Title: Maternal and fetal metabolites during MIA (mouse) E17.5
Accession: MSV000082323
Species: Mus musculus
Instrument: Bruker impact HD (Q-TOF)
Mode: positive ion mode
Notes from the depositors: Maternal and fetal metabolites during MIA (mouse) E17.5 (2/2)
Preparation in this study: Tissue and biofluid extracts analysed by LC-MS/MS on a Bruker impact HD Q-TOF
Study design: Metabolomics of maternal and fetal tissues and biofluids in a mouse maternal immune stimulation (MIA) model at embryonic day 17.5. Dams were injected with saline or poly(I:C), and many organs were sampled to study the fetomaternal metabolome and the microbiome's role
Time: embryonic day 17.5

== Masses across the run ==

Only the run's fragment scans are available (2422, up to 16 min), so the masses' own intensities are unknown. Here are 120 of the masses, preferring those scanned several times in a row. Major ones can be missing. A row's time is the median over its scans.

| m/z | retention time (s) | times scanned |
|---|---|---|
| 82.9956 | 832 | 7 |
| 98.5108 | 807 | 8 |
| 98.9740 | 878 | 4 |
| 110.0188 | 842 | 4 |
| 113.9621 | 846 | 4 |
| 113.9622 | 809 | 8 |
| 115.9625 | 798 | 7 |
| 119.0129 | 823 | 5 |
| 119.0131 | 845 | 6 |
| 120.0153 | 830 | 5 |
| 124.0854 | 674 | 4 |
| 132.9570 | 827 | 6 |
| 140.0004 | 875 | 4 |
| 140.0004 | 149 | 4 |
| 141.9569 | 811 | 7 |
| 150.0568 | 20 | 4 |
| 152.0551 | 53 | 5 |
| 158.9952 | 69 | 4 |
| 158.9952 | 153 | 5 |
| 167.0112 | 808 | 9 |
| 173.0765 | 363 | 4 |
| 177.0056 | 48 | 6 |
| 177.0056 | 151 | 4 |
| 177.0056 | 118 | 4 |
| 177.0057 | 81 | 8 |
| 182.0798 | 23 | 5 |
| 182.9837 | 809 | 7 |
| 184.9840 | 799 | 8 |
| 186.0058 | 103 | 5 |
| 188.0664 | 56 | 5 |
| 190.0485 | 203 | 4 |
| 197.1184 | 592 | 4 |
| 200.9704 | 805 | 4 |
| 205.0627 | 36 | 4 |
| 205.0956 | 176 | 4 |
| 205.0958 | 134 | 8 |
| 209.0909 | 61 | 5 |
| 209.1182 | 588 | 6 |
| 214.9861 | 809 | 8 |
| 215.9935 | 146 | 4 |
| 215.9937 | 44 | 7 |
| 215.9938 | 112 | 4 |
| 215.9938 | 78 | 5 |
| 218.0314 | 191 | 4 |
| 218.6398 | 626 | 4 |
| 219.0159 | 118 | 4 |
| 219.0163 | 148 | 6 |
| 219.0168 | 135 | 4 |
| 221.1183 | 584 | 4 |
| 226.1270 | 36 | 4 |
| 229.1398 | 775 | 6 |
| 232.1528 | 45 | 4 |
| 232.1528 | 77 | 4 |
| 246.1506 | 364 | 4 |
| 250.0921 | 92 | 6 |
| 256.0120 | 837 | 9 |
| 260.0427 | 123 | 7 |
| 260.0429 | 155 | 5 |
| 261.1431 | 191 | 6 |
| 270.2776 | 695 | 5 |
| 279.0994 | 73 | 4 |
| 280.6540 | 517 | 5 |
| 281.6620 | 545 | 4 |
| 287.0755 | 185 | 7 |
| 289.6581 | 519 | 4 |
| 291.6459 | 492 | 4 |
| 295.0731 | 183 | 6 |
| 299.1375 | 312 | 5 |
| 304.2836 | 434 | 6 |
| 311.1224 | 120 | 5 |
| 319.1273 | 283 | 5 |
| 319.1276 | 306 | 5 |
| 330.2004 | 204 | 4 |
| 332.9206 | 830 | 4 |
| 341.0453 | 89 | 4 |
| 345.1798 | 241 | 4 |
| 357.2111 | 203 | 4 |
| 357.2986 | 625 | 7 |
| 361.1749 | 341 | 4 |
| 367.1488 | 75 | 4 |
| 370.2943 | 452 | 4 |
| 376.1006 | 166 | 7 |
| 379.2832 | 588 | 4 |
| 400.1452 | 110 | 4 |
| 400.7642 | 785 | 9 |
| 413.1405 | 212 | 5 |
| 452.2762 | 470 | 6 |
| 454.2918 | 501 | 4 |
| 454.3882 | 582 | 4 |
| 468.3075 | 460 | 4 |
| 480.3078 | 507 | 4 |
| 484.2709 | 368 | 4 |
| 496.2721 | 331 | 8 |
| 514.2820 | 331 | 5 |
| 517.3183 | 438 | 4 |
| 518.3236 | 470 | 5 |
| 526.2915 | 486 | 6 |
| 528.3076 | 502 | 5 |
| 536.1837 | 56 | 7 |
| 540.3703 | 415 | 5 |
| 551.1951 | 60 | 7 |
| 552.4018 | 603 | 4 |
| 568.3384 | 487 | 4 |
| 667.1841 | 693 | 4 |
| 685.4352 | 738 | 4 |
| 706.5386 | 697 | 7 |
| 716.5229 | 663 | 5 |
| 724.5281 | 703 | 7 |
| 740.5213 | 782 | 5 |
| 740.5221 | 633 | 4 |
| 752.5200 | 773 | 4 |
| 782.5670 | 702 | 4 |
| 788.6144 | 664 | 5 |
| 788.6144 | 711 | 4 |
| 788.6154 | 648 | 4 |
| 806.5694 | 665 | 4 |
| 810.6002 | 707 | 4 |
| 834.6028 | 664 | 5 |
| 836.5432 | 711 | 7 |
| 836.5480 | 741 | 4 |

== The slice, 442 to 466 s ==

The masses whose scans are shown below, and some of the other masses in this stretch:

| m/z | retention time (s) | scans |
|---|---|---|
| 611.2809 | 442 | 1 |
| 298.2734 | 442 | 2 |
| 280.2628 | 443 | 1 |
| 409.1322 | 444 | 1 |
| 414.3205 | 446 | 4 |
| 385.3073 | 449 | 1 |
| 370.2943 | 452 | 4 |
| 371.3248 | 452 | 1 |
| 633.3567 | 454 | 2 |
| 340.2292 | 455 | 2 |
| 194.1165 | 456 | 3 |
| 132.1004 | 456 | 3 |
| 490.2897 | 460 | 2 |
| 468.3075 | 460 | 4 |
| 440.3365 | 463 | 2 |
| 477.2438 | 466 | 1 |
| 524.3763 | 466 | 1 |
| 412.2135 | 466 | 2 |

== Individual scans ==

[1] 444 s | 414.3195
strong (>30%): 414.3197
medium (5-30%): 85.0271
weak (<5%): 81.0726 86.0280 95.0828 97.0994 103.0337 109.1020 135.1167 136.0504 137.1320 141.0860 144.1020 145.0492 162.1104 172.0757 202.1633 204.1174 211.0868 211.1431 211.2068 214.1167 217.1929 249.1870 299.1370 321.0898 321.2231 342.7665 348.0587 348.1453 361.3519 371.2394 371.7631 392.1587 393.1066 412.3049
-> Level 3: CAR 16:1;O | C23H43NO5 | [M+H]+. Only the carbons, unsaturation and extra oxygens of the chain are known.
Peak formulas, by exact mass:
m/z 414.3197 precursor
m/z 217.1929 C16H25+
m/z 162.1104 C7H16NO3+
m/z 145.0492 C6H9O4+
m/z 137.1320 C10H17+
m/z 135.1167 C10H15+
m/z 97.0994 C7H13+
m/z 85.0271 C4H5O2+

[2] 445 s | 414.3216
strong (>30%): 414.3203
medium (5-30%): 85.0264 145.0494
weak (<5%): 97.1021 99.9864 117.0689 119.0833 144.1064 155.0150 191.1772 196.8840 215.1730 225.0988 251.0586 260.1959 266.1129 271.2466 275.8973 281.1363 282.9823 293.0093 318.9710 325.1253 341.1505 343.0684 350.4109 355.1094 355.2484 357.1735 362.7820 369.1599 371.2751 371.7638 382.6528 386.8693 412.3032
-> Tentative composition C23H44NO5+. A better scan would help confirm this.

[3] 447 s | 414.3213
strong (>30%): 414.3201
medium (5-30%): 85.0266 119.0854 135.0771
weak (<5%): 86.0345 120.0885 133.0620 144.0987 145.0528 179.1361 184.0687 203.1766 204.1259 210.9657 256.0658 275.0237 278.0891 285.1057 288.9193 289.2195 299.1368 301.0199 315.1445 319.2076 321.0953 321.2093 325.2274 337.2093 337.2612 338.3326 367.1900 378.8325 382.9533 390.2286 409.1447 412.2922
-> Tentative composition C23H44NO5+. A better scan would help confirm this.

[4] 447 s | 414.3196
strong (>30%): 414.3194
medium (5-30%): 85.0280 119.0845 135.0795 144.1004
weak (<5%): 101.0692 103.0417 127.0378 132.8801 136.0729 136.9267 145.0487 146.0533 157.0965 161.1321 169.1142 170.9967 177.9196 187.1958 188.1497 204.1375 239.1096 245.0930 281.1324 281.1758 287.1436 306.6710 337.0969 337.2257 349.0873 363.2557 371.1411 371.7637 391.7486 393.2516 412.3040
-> Fragments are those of a acylcarnitine. Mass fits CAR 16:1;O, C23H43NO5, as [M+H]+.
Peak formulas, by exact mass:
m/z 414.3194 precursor
m/z 204.1375 C13H18NO+
m/z 161.1321 C12H17+
m/z 145.0487 C6H9O4+
m/z 144.1004 C7H14NO2+
m/z 135.0795 C9H11O+
m/z 127.0378 C6H7O3+
m/z 119.0845 C9H11+
m/z 103.0417 C7H5N+•
m/z 85.0280 C4H5O2+

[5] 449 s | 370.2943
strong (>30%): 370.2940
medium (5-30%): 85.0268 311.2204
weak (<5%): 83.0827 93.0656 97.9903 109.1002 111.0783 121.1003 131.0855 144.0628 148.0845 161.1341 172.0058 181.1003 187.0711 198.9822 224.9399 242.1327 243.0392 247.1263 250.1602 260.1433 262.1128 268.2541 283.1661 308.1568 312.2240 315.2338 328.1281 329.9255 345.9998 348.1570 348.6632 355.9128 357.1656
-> Tentative composition C21H40NO4+.
Peak formulas, by exact mass:
m/z 311.2204 C18H31O4+ loss of C3H9N
m/z 181.1003 C14H13+
m/z 131.0855 C10H11+
m/z 121.1003 C9H13+
m/z 111.0783 C7H11O+
m/z 109.1002 C8H13+
m/z 85.0268 C4H5O2+

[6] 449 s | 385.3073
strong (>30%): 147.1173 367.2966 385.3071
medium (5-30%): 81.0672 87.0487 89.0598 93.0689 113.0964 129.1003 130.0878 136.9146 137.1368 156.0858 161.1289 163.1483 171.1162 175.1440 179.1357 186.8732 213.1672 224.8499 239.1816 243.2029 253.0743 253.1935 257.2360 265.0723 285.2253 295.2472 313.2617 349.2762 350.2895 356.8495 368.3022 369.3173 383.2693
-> Precursor loses H2O to 367.2966. Fragments with one fitting formula: 171.1162 C13H15+, 93.0689 C7H9+, 89.0598 C4H9O2+. No confident formula. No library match.

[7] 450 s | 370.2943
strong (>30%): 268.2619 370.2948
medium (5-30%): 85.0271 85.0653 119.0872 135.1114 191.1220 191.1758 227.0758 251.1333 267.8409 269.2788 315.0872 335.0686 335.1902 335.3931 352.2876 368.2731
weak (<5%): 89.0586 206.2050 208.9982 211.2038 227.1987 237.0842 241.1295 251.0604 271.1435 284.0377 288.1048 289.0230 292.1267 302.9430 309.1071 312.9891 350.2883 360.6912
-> Tentative composition C21H40NO4+.

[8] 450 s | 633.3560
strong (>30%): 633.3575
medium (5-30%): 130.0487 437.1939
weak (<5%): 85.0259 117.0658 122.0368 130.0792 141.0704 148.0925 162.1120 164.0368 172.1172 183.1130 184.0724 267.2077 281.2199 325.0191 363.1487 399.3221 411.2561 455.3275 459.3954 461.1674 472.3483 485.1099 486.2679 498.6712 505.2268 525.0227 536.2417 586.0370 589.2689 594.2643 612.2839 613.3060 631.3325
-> Fragments with one fitting formula: 130.0487 C5H8NO3+. No confident formula. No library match.

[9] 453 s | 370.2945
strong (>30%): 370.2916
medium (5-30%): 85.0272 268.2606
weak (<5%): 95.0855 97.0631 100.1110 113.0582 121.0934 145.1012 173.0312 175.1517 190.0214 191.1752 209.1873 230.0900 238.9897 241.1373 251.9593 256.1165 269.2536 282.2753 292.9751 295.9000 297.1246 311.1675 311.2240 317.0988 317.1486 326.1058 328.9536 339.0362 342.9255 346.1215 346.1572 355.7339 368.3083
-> Tentative composition C21H40NO4+.
Peak formulas, by exact mass:
m/z 370.2916 precursor
m/z 282.2753 C18H36NO+ loss of C3H4O3
m/z 268.2606 C17H34NO+
m/z 209.1873 C14H25O+
m/z 113.0582 C6H9O2+
m/z 100.1110 C6H14N+
m/z 97.0631 C6H9O+
m/z 95.0855 C7H11+
m/z 85.0272 C4H5O2+

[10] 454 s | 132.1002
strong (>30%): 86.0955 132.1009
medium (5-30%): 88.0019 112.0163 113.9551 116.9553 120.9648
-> Precursor loses CH2O2 to 86.0955. Fragments with one fitting formula: 86.0955 C5H12N+. Possible markers: 86.0955 (leucine or isoleucine immonium). No confident formula. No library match.

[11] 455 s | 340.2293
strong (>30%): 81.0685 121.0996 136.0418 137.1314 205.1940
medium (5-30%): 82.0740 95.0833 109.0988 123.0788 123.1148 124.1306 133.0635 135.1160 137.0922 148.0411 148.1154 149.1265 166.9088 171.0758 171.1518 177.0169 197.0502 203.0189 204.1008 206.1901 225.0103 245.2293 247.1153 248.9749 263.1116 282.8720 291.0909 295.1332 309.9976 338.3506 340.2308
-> The ion is C19H34NO2S+.

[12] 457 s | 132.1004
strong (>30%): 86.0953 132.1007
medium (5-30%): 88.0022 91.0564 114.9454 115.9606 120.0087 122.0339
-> Tentative composition C6H14NO2+. A better scan would help confirm this.

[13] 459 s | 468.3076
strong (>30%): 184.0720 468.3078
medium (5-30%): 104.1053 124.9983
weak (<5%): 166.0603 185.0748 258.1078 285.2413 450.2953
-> Lipid: LPC 14:0 (C22H46NO7P, [M+H]+).
Peak formulas, by exact mass:
m/z 468.3078 precursor
m/z 450.2953 C22H45NO6P+ loss of H2O
m/z 285.2413 C17H33O3+
m/z 184.0720 C5H15NO4P+
m/z 124.9983 C2H6O4P+
m/z 104.1053 C5H14NO+

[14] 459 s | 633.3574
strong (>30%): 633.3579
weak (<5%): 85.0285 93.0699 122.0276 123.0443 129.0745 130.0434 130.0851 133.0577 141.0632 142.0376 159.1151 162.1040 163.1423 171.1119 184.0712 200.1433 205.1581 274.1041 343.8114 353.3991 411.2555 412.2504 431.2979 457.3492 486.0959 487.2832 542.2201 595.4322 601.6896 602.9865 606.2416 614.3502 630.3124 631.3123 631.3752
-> Fragments with one fitting formula: 163.1423 C7H19N2O2+, 159.1151 C12H15+, 93.0699 C7H9+, 85.0285 C4H5O2+. No confident formula. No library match.

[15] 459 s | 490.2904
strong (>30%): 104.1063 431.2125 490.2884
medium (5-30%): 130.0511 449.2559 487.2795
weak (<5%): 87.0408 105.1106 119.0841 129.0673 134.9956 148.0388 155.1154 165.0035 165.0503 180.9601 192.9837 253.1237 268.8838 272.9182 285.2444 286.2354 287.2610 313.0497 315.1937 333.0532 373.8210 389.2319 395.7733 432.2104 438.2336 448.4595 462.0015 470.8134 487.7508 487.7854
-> Appears at about the same time as scan 13, and together they fit one molecule, C22H46NO7P, as [M+H]+ there and [M+Na]+ here. A weak lead: LPC 14:0, C22H46NO7P, [M+Na]+.
Peak formulas, by exact mass:
m/z 490.2884 precursor
m/z 432.2104 C18H36NNaO7P+ loss of C4H10
m/z 431.2125 C19H37NaO7P+ loss of C3H9N
m/z 315.1937 C20H27O3+
m/z 286.2354 C16H32NO3+
m/z 148.0388 C8H6NO2+
m/z 119.0841 C9H11+
m/z 104.1063 C5H14NO+

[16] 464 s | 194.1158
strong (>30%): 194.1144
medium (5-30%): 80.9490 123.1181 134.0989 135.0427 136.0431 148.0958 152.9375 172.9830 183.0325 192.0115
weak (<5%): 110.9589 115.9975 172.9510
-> Tentative composition C11H16NO2+. A better scan would help confirm this.

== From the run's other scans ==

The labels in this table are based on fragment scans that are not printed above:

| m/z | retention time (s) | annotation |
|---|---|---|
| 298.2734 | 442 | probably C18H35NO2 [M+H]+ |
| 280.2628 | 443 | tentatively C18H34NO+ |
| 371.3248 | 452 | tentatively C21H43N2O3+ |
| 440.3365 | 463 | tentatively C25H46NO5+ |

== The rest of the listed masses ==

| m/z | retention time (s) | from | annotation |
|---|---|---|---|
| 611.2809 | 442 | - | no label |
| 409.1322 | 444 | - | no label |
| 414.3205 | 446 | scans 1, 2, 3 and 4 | CAR 16:1;O, C23H43NO5 [M+H]+ |
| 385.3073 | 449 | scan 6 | no label |
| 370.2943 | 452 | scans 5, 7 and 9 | tentatively C21H40NO4+ |
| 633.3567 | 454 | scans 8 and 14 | no label |
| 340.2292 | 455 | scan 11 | probably C19H34NO2S+ |
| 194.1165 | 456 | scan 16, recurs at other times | tentatively C11H16NO2+ (perhaps background, or a peak's tail) |
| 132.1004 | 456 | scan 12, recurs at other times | tentatively C6H14NO2+ (perhaps background, or a peak's tail) |
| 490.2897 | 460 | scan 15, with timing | probably [M+Na]+ of the molecule that gives 468.3075 (LPC 14:0) |
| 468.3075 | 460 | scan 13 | LPC 14:0, C22H46NO7P [M+H]+ |
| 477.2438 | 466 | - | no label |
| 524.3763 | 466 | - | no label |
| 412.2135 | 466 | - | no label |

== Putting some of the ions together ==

- At 460 s, 2 masses probably come from one molecule, LPC 14:0 (C22H46NO7P): 468.3075 [M+H]+ and 490.2897 [M+Na]+.